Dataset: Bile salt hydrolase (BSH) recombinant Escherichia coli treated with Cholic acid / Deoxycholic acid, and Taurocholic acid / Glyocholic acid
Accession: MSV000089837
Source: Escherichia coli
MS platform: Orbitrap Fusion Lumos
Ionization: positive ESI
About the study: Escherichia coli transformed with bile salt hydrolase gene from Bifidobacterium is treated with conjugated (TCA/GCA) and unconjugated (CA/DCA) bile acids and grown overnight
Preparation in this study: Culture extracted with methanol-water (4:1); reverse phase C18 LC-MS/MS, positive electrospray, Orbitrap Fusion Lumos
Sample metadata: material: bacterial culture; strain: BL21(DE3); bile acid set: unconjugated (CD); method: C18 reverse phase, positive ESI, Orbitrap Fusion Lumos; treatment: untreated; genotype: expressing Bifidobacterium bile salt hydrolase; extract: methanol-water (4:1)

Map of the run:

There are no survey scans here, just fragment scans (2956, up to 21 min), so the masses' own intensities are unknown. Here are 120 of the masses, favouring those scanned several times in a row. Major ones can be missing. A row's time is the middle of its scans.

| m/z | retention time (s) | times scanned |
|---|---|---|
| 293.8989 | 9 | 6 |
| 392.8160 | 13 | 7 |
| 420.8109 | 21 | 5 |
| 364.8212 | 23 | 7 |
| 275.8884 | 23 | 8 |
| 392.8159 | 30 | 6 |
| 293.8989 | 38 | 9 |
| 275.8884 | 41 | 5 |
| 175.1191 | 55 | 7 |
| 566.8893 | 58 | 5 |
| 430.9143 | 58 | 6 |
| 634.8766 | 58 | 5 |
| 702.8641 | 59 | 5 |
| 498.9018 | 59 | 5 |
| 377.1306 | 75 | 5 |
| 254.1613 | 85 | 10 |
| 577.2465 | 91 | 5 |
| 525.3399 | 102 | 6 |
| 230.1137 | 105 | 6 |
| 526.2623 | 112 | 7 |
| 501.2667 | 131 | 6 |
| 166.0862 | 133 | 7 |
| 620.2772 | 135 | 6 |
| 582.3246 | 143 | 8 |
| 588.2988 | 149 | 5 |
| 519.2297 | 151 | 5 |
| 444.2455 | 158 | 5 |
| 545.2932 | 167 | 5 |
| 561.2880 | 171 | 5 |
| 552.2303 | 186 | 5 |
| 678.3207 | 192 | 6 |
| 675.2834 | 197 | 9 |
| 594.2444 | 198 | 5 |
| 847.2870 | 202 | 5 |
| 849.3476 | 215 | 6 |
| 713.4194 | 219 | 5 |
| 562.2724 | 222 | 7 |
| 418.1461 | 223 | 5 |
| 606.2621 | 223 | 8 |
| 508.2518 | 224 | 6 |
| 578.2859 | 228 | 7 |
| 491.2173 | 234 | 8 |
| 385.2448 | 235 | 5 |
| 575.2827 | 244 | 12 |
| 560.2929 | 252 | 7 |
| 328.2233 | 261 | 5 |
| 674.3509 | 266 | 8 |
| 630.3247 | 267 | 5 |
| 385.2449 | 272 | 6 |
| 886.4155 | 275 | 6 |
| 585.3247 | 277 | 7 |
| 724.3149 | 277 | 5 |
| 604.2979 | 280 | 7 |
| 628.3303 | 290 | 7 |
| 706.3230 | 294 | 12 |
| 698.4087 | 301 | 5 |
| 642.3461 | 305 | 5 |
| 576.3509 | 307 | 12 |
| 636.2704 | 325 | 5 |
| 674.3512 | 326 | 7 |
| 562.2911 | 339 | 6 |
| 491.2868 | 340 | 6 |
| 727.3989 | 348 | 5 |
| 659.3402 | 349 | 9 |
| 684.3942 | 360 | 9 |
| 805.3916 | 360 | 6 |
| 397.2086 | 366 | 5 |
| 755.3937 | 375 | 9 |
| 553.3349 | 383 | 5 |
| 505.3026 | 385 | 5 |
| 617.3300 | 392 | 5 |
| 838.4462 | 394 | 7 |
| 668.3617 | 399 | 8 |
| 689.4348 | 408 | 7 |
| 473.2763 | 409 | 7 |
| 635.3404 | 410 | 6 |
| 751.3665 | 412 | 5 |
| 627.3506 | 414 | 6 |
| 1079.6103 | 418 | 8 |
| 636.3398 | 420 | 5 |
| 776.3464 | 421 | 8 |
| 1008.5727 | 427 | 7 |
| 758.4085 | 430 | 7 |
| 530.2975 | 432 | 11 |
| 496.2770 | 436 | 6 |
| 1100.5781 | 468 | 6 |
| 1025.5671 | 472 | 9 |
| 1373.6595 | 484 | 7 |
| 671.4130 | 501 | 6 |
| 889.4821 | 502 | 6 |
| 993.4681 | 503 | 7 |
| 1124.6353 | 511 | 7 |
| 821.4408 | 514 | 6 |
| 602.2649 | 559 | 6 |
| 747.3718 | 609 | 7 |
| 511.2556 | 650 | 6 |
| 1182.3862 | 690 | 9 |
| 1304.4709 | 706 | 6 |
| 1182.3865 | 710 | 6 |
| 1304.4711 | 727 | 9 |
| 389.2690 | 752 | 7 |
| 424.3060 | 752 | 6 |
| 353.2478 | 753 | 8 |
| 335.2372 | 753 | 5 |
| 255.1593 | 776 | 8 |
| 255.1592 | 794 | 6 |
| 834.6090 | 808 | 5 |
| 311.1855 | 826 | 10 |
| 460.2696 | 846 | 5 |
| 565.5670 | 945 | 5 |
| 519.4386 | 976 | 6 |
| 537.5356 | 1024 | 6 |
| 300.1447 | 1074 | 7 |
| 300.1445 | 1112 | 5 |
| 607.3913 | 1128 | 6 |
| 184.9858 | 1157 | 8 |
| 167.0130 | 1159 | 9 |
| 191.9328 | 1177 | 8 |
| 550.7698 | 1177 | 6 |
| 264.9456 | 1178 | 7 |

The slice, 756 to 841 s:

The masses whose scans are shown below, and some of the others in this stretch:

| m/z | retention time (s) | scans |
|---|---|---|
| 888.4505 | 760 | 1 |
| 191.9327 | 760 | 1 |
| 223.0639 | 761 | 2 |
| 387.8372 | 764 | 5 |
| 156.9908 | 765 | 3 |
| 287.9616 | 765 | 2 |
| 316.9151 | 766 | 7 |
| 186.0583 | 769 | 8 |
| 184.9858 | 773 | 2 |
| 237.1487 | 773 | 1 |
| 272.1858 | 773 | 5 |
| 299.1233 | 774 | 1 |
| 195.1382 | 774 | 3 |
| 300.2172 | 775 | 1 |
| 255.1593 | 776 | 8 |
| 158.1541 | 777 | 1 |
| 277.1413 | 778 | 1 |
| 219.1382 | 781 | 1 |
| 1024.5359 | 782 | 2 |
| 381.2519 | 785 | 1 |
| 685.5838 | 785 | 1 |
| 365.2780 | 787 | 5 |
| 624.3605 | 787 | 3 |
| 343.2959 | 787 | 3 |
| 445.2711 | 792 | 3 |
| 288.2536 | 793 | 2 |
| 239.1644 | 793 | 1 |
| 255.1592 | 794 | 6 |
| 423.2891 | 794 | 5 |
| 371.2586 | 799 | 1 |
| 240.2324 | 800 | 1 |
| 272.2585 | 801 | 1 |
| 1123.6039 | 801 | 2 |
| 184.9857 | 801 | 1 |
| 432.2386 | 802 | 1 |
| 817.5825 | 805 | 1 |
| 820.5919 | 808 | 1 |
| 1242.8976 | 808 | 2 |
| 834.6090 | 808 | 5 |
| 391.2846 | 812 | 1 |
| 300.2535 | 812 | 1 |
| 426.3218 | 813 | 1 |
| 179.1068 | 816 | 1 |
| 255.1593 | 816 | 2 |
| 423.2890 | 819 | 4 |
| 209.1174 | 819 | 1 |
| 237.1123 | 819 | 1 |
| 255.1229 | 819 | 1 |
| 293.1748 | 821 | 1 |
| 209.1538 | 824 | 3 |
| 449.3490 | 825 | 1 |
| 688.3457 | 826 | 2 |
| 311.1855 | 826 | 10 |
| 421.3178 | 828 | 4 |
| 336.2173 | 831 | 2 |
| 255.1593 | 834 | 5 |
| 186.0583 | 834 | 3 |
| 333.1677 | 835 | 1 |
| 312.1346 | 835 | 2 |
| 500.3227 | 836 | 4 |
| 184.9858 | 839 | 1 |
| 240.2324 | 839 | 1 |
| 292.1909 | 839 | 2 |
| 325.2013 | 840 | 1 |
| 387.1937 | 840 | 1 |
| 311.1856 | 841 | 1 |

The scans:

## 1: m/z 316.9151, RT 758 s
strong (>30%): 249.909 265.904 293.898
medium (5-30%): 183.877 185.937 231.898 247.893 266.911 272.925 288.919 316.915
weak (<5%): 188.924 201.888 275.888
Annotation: Likely inorganic or metal-containing ion. Estimated probability 0.80.

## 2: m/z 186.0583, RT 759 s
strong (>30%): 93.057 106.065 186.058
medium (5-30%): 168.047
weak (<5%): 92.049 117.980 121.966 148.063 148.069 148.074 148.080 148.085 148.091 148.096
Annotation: Ion C8H12NO2S+, likely [M+H]+ of C8H11NO2S; structure open. Estimated probability 0.80. Likely class: Pyridines and derivatives.
Fragment ions:
- 93.057 C6H7N+•
- 106.065 C7H8N+ (CH4O2S lost)
- 168.047 C8H10NOS+ (H2O lost)
- 186.058 C8H12NO2S+ (precursor)

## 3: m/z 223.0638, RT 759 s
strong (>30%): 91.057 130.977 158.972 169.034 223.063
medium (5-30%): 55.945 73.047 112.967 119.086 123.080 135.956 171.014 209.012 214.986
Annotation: Fragments with one fitting formula: 119.086 C9H11+.

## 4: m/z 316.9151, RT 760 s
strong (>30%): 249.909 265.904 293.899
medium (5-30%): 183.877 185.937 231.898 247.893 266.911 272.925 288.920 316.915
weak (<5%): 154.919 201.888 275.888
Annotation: Likely inorganic or metal-containing ion. Estimated probability 0.80.

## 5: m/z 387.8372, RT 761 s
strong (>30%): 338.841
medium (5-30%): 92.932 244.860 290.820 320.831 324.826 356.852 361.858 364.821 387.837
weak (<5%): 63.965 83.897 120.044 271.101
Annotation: Likely inorganic or metal-containing ion. Estimated probability 0.80.

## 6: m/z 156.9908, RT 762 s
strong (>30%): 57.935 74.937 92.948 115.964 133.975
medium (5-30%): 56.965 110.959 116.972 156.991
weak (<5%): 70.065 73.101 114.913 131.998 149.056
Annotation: Likely inorganic or metal-containing ion. Estimated probability 0.80.

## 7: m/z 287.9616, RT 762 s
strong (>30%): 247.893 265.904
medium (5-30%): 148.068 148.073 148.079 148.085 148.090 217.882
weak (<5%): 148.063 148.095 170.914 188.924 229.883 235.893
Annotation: Likely inorganic or metal-containing ion. Estimated probability 0.80.

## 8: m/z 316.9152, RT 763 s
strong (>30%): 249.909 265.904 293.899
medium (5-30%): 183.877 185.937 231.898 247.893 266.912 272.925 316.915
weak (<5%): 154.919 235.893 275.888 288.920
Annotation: Likely inorganic or metal-containing ion. Estimated probability 0.80.

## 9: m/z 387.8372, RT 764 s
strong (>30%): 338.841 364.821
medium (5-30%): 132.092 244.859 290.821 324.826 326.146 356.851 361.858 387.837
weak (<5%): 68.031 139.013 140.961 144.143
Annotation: Likely inorganic or metal-containing ion. Estimated probability 0.80.

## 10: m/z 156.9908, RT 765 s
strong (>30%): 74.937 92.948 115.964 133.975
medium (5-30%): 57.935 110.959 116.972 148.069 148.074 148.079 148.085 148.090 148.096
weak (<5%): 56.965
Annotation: Likely inorganic or metal-containing ion. Estimated probability 0.80.

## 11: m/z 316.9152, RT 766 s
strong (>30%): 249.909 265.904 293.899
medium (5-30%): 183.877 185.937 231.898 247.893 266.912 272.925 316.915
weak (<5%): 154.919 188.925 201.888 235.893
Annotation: Likely inorganic or metal-containing ion. Estimated probability 0.80.

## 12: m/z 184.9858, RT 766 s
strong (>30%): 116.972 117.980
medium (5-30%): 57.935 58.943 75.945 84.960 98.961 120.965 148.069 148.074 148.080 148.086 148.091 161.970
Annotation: Likely inorganic or metal-containing ion. A better scan would help confirm this. Estimated probability 0.78.

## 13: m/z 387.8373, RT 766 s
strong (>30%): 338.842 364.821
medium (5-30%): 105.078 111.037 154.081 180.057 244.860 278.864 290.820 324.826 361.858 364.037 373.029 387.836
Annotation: Likely inorganic or metal-containing ion. Estimated probability 0.80.

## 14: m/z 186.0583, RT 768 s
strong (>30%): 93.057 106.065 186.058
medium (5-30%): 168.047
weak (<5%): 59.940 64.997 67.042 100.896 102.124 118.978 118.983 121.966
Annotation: Ion C8H12NO2S+, likely [M+H]+ of C8H11NO2S; structure open. Estimated probability 0.79. Likely class: Pyridines and derivatives.
Fragment ions:
- 93.057 C6H7N+•
- 106.065 C7H8N+ (CH4O2S lost)
- 168.047 C8H10NOS+ (H2O lost)
- 186.058 C8H12NO2S+ (precursor)

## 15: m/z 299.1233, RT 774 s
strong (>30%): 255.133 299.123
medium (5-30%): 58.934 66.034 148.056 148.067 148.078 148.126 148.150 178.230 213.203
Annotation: Precursor loses CO2 to 255.133. Fragments with one fitting formula: 66.034 C4H4N+.

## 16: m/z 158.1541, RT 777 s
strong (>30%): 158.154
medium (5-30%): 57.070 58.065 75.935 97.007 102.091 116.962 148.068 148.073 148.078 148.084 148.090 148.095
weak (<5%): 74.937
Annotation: Ion C9H20NO+, likely [M+H]+ of C9H19NO; structure open.

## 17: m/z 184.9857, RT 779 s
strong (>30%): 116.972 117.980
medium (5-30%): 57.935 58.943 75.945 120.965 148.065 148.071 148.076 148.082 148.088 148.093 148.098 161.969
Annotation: Likely inorganic or metal-containing ion. A better scan would help confirm this. Estimated probability 0.78.

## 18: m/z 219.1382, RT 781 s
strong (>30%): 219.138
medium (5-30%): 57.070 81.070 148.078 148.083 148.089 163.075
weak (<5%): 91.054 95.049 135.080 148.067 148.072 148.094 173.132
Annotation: Ion formula C14H19O2+; adduct and structure open. Estimated probability 0.98.
Fragment ions:
- 57.070 C4H9+ (C10H10O2 lost)
- 81.070 C6H9+ (C8H10O2 lost)
- 91.054 C7H7+ (C7H12O2 lost)
- 95.049 C6H7O+ (C8H12O lost)
- 135.080 C9H11O+ (C5H8O lost)
- 163.075 C10H11O2+ (C4H8 lost)
- 173.132 C13H17+ (CH2O2 lost)
- 219.138 C14H19O2+ (precursor)

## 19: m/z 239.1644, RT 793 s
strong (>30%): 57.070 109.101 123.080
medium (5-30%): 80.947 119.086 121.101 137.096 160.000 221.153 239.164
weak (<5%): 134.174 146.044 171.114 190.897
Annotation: Ion formula C14H23O3+; adduct and structure open. Estimated probability 1.00.
Fragment ions:
- 57.070 C4H9+ (C10H14O3 lost)
- 109.101 C8H13+ (C6H10O3 lost)
- 119.086 C9H11+ (C5H12O3 lost)
- 121.101 C9H13+ (C5H10O3 lost)
- 123.080 C8H11O+ (C6H12O2 lost)
- 137.096 C9H13O+ (C5H10O2 lost)
- 221.153 C14H21O2+ (H2O lost)
- 239.164 C14H23O3+ (precursor)

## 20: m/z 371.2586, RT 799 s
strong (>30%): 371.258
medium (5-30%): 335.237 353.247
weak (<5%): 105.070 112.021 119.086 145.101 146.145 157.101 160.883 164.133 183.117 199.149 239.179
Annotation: Ion formula C24H35O3+; adduct and structure open. Estimated probability 0.97.
Fragment ions:
- 105.070 C8H9+
- 119.086 C9H11+
- 145.101 C11H13+
- 157.101 C12H13+
- 183.117 C14H15+ (C10H20O3 lost)
- 199.149 C15H19+ (C9H16O3 lost)
- 239.179 C18H23+ (C6H12O3 lost)
- 335.237 C24H31O+ (2 H2O lost)
- 353.247 C24H33O2+ (H2O lost)
- 371.258 C24H35O3+ (precursor)

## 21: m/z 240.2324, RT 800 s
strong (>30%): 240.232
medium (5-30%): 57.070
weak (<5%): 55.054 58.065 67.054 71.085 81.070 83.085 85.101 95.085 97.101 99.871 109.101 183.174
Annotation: Ion formula C15H30NO+; adduct and structure open. Estimated probability 1.00.
Fragment ions:
- 55.054 C4H7+ (C11H23NO lost)
- 57.070 C4H9+ (C11H21NO lost)
- 58.065 C3H8N+ (C12H22O lost)
- 67.054 C5H7+ (C10H23NO lost)
- 71.085 C5H11+ (C10H19NO lost)
- 81.070 C6H9+ (C9H21NO lost)
- 83.085 C6H11+ (C9H19NO lost)
- 85.101 C6H13+ (C9H17NO lost)
- 95.085 C7H11+ (C8H19NO lost)
- 97.101 C7H13+ (C8H17NO lost)
- 109.101 C8H13+ (C7H17NO lost)
- 183.174 C12H23O+ (C3H7N lost)
- 240.232 C15H30NO+ (precursor)

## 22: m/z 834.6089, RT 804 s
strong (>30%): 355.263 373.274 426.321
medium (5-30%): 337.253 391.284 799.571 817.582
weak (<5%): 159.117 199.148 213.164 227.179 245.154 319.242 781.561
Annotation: Ion formula C48H84NO10+; adduct and structure open. Estimated probability 0.95.
Fragment ions:
- 337.253 C24H33O+
- 355.263 C24H35O2+
- 373.274 C24H37O3+
- 391.284 C24H39O4+
- 426.321 C24H44NO5+
- 799.571 C48H79O9+ (H2O + NH3 lost)
- 817.582 C48H81O10+ (NH3 lost)

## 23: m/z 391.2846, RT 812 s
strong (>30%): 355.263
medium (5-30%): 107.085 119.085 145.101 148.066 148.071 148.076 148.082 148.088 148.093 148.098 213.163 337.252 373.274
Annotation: Ion C24H39O4+, likely [M+H]+ of C24H38O4; structure open. Estimated probability 0.73. Likely class: Steroids and steroid derivatives.
Fragment ions:
- 107.085 C8H11+
- 119.085 C9H11+
- 145.101 C11H13+
- 213.163 C16H21+ (C8H18O4 lost)
- 337.252 C24H33O+ (3 H2O lost)
- 355.263 C24H35O2+ (2 H2O lost)
- 373.274 C24H37O3+ (H2O lost)

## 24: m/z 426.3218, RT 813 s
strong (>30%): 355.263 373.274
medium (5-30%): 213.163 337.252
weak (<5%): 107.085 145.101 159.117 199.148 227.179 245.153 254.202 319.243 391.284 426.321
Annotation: C24H40O5, seen as [M+NH4]+. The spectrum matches cholic acid, C1C(O)CCC2(C)C1CC(O)C1C2CC(O)C2(C)C(C(C)CCC(=O)O)CCC12 (MSI level 2). Belongs to Steroids and steroid derivatives.
Fragment ions:
- 107.085 C8H11+
- 145.101 C11H13+
- 159.117 C12H15+
- 199.148 C15H19+
- 213.163 C16H21+
- 227.179 C17H23+
- 337.252 C24H33O+
- 355.263 C24H35O2+
- 373.274 C24H37O3+ (2 H2O + NH3 lost)
- 391.284 C24H39O4+ (H2O + NH3 lost)
- 426.321 C24H44NO5+ (precursor)

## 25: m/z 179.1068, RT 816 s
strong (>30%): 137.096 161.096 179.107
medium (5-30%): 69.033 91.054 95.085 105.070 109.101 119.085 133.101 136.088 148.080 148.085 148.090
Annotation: Ion formula C11H15O2+; adduct and structure open. Estimated probability 1.00. Likely class: Organooxygen compounds.
Fragment ions:
- 69.033 C4H5O+ (C7H10O lost)
- 91.054 C7H7+ (C4H8O2 lost)
- 95.085 C7H11+ (C4H4O2 lost)
- 105.070 C8H9+ (C3H6O2 lost)
- 109.101 C8H13+ (C3H2O2 lost)
- 119.085 C9H11+ (C2H4O2 lost)
- 133.101 C10H13+ (CH2O2 lost)
- 137.096 C9H13O+ (C2H2O lost)
- 161.096 C11H13O+ (H2O lost)
- 179.107 C11H15O2+ (precursor)

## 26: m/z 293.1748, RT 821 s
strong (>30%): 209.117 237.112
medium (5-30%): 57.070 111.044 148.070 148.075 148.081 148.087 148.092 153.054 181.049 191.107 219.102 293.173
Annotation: Best ion formula, uncertain: C17H25O4+. This ion alone may not settle the call. Estimated probability 0.80.
Fragment ions:
- 57.070 C4H9+
- 111.044 C6H7O2+ (C11H18O2 lost)
- 153.054 C8H9O3+ (C9H16O lost)
- 181.049 C9H9O4+ (C8H16 lost)
- 191.107 C12H15O2+ (C5H10O2 lost)
- 209.117 C12H17O3+ (C5H8O lost)
- 219.102 C13H15O3+ (C4H10O lost)
- 237.112 C13H17O4+ (C4H8 lost)
- 293.173 C17H25O4+ (precursor)

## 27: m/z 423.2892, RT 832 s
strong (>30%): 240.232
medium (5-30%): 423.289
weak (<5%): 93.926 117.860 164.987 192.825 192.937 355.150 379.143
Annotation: Likely CCCCCCCCCCCC(=O)NCCC[N+](C)(C)CC(O)CS(=O)(=O)[O-] or a close isomer (C20H42N2O5S, [M+H]+). Estimated probability 0.72.
Fragment ions:
- 240.232 C15H30NO+ (C5H13NO4S lost)
- 423.289 C20H43N2O5S+ (precursor)

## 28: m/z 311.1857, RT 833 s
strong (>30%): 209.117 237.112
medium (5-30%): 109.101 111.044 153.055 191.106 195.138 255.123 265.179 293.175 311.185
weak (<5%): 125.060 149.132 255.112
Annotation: Ion C17H27O5+, likely [M+H]+ of C17H26O5; structure open. Estimated probability 0.82.
Fragment ions:
- 109.101 C8H13+
- 111.044 C6H7O2+
- 125.060 C7H9O2+ (C10H18O3 lost)
- 149.132 C11H17+ (C6H10O5 lost)
- 153.055 C8H9O3+ (C9H18O2 lost)
- 191.106 C12H15O2+ (C5H12O3 lost)
- 195.138 C12H19O2+ (C5H8O3 lost)
- 209.117 C12H17O3+ (C5H10O2 lost)
- 237.112 C13H17O4+ (C4H10O lost)
- 255.123 C13H19O5+ (C4H8 lost)
- 265.179 C16H25O3+ (CH2O2 lost)
- 293.175 C17H25O4+ (H2O lost)
- 311.185 C17H27O5+ (precursor)

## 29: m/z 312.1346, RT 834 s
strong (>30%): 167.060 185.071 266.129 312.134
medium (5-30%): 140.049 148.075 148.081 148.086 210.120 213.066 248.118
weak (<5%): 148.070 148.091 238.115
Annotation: Ion C17H18N3O3+, likely [M+H]+ of C17H17N3O3; structure open. Estimated probability 0.96.
Fragment ions:
- 140.049 C10H6N+ (C7H12N2O3 lost)
- 167.060 C11H7N2+ (C6H11NO3 lost)
- 185.071 C11H9N2O+ (C6H9NO2 lost)
- 213.066 C12H9N2O2+ (C5H9NO lost)
- 248.118 C16H14N3+ (CH2O2 + H2O lost)
- 266.129 C16H16N3O+ (CH2O2 lost)
- 312.134 C17H18N3O3+ (precursor)
Possible structures for C17H17N3O3 [M+H]+ (probability):
- CC(C)C(NC(=O)c1cc2c(cn1)[nH]c1ccccc12)C(=O)O 0.31
- CC(C)C(NC(=O)c1nccc2c1[nH]c1ccccc12)C(=O)O (in silico) 0.09
- something else 0.60

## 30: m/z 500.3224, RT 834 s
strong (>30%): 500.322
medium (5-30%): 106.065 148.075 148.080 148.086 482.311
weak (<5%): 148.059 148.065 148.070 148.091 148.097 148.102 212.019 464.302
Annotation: Precursor loses H2O to 482.311, 2 H2O to 464.302. Fragments with one fitting formula: 106.065 C7H8N+.

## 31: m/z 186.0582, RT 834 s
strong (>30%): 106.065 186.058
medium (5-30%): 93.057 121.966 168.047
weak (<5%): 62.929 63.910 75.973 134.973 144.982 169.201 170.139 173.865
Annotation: Ion C8H12NO2S+, likely [M+H]+ of C8H11NO2S; structure open. Estimated probability 0.79. Likely class: Pyridines and derivatives.
Fragment ions:
- 93.057 C6H7N+•
- 106.065 C7H8N+ (CH4O2S lost)
- 168.047 C8H10NOS+ (H2O lost)
- 186.058 C8H12NO2S+ (precursor)

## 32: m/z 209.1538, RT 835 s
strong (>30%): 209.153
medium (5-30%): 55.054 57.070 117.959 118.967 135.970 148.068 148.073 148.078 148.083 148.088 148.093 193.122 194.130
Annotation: Ion C13H21O2+, likely [M+H]+ of C13H20O2; structure open.

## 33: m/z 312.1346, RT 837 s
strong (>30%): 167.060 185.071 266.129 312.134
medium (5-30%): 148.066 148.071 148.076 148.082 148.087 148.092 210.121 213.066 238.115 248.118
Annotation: [M+H]+ of C17H17N3O3; a weak lead is CC(C)C(NC(=O)c1cc2c(cn1)[nH]c1ccccc12)C(=O)O or something close to it. Estimated probability 0.50.
Fragment ions:
- 167.060 C11H7N2+ (C6H11NO3 lost)
- 185.071 C11H9N2O+ (C6H9NO2 lost)
- 213.066 C12H9N2O2+ (C5H9NO lost)
- 248.118 C16H14N3+ (CH2O2 + H2O lost)
- 266.129 C16H16N3O+ (CH2O2 lost)
- 312.134 C17H18N3O3+ (precursor)
Possible structures for C17H17N3O3 [M+H]+ (probability):
- CC(C)C(NC(=O)c1cc2c(cn1)[nH]c1ccccc12)C(=O)O 0.39
- CC(C)C(NC(=O)c1nccc2c1[nH]c1ccccc12)C(=O)O (in silico) 0.03
- something else 0.58

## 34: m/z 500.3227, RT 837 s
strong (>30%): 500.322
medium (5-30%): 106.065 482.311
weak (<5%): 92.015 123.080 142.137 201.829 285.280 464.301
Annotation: Formula candidates: C26H46NO8+ 0.88. Top candidate: [M+H]+ of C26H45NO8. If C26H46NO8+: assigned ions: 482.311 C26H44NO7+, 464.301 C26H42NO6+, 123.080 C8H11O+, 106.065 C7H8N+. Precursor loses H2O to 482.311, 2 H2O to 464.301.

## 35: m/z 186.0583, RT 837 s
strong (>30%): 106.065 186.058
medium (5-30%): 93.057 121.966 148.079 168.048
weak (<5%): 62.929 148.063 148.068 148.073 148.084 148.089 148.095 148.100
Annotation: Best ion formula, uncertain: C8H12NO2S+. The call may need more than this one scan. Estimated probability 0.63.
Fragment ions:
- 93.057 C6H7N+•
- 106.065 C7H8N+ (CH4O2S lost)
- 168.048 C8H10NOS+ (H2O lost)
- 186.058 C8H12NO2S+ (precursor)

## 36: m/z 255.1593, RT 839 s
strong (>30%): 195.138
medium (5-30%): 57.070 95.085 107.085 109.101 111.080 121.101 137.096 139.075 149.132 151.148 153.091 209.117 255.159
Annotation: Ion C14H23O4+, likely [M+H]+ of C14H22O4; structure open. Estimated probability 0.87.
Fragment ions:
- 57.070 C4H9+ (C10H14O4 lost)
- 95.085 C7H11+ (C7H12O4 lost)
- 107.085 C8H11+ (C6H12O4 lost)
- 109.101 C8H13+ (C6H10O4 lost)
- 111.080 C7H11O+ (C7H12O3 lost)
- 121.101 C9H13+ (C5H10O4 lost)
- 137.096 C9H13O+ (C5H10O3 lost)
- 139.075 C8H11O2+ (C6H12O2 lost)
- 149.132 C11H17+ (C3H6O4 lost)
- 151.148 C11H19+ (C3H4O4 lost)
- 153.091 C9H13O2+ (C5H10O2 lost)
- 195.138 C12H19O2+ (C2H4O2 lost)
- 209.117 C12H17O3+ (C2H6O lost)
- 255.159 C14H23O4+ (precursor)

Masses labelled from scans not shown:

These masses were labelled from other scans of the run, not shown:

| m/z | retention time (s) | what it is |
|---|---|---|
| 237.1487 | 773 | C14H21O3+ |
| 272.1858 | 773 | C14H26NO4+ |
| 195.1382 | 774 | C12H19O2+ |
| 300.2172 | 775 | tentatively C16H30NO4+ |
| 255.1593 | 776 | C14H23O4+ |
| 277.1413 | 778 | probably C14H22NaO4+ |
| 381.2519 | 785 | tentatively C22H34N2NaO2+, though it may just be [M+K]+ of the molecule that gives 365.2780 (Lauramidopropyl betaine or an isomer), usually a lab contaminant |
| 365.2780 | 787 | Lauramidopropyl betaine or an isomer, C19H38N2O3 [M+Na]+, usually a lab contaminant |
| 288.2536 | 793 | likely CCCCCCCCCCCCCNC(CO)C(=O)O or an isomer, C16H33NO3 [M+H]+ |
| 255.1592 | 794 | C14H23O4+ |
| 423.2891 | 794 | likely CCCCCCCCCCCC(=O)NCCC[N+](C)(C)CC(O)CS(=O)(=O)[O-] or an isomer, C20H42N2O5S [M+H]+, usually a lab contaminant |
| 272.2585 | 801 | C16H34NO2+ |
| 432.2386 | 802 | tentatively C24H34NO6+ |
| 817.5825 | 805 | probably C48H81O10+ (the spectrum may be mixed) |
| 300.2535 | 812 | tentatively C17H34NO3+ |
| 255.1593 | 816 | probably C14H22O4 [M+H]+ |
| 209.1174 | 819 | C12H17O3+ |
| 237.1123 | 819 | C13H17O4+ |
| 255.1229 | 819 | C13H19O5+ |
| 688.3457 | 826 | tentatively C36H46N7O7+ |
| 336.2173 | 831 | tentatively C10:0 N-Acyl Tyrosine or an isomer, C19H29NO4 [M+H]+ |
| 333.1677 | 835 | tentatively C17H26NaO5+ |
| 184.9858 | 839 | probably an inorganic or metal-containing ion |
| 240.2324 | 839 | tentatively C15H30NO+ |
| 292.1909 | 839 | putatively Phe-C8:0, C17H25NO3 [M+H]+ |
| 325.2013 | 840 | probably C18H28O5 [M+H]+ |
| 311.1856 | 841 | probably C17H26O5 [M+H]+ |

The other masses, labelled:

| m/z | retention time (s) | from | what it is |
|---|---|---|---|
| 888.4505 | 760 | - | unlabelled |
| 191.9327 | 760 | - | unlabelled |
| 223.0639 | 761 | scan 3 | unlabelled |
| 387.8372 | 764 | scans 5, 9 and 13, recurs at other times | probably an inorganic or metal-containing ion (perhaps background, or a peak's tail) |
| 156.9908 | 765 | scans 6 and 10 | probably an inorganic or metal-containing ion |
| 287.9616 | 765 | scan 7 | probably an inorganic or metal-containing ion |
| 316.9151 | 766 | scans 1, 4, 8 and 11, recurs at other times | probably an inorganic or metal-containing ion (perhaps background, or a peak's tail) |
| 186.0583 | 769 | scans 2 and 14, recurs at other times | probably C8H11NO2S [M+H]+ (perhaps background, or a peak's tail) |
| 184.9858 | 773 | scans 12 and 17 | probably an inorganic or metal-containing ion |
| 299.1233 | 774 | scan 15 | unlabelled |
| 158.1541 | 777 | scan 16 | probably C9H19NO [M+H]+ |
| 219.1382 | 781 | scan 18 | C14H19O2+ |
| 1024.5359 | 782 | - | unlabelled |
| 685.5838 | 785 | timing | probably [2M+H]+ of the molecule that gives 365.2780 (Lauramidopropyl betaine or an isomer), usually a lab contaminant |
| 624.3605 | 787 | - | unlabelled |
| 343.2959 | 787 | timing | probably [M+H]+ of the molecule that gives 365.2780 (Lauramidopropyl betaine or an isomer), usually a lab contaminant |
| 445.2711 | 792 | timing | probably [M+Na]+ of the molecule that gives 423.2891 (C20H42N2O5S), usually a lab contaminant |
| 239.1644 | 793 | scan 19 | C14H23O3+ |
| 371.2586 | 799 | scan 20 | C24H35O3+ |
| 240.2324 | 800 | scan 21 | C15H30NO+ |
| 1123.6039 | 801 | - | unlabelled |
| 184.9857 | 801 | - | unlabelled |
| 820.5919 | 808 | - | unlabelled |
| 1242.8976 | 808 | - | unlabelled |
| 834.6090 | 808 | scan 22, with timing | probably [2M+NH4]+ of the molecule that gives 426.3218 (putatively cholic acid) |
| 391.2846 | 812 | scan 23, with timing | probably [M+H-H2O]+ of the molecule that gives 426.3218 (putatively cholic acid) |
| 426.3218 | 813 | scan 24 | putatively cholic acid, C24H40O5 [M+NH4]+ |
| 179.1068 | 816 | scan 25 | C11H15O2+ |
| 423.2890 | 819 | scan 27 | likely CCCCCCCCCCCC(=O)NCCC[N+](C)(C)CC(O)CS(=O)(=O)[O-] or an isomer, C20H42N2O5S [M+H]+, usually a lab contaminant |
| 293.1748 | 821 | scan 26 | tentatively C17H25O4+ |
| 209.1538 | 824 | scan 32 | probably C13H20O2 [M+H]+ |
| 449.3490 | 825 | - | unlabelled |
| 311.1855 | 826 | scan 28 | probably C17H26O5 [M+H]+ |
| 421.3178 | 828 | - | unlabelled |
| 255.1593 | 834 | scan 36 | probably C14H22O4 [M+H]+ |
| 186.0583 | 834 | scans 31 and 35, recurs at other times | probably C8H11NO2S [M+H]+ (perhaps background, or a peak's tail) |
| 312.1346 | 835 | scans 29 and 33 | tentatively CC(C)C(NC(=O)c1cc2c(cn1)[nH]c1ccccc12)C(=O)O or an isomer, C17H17N3O3 [M+H]+ |
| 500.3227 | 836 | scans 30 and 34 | unlabelled |
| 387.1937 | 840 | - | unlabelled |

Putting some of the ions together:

- At 787 s, 3 masses probably come from one molecule, Lauramidopropyl betaine or an isomer (C19H38N2O3), usually a lab contaminant: 365.2780 [M+Na]+, 343.2959 [M+H]+ and 685.5838 [2M+H]+.
- At 794 s, 2 masses probably come from one molecule, likely CCCCCCCCCCCC(=O)NCCC[N+](C)(C)CC(O)CS(=O)(=O)[O-] or an isomer (C20H42N2O5S), usually a lab contaminant: 423.2891 [M+H]+ and 445.2711 [M+Na]+.
- At 813 s, 3 masses probably come from one molecule, putatively cholic acid (C24H40O5): 426.3218 [M+NH4]+, 391.2846 [M+H-H2O]+ and 834.6090 [2M+NH4]+.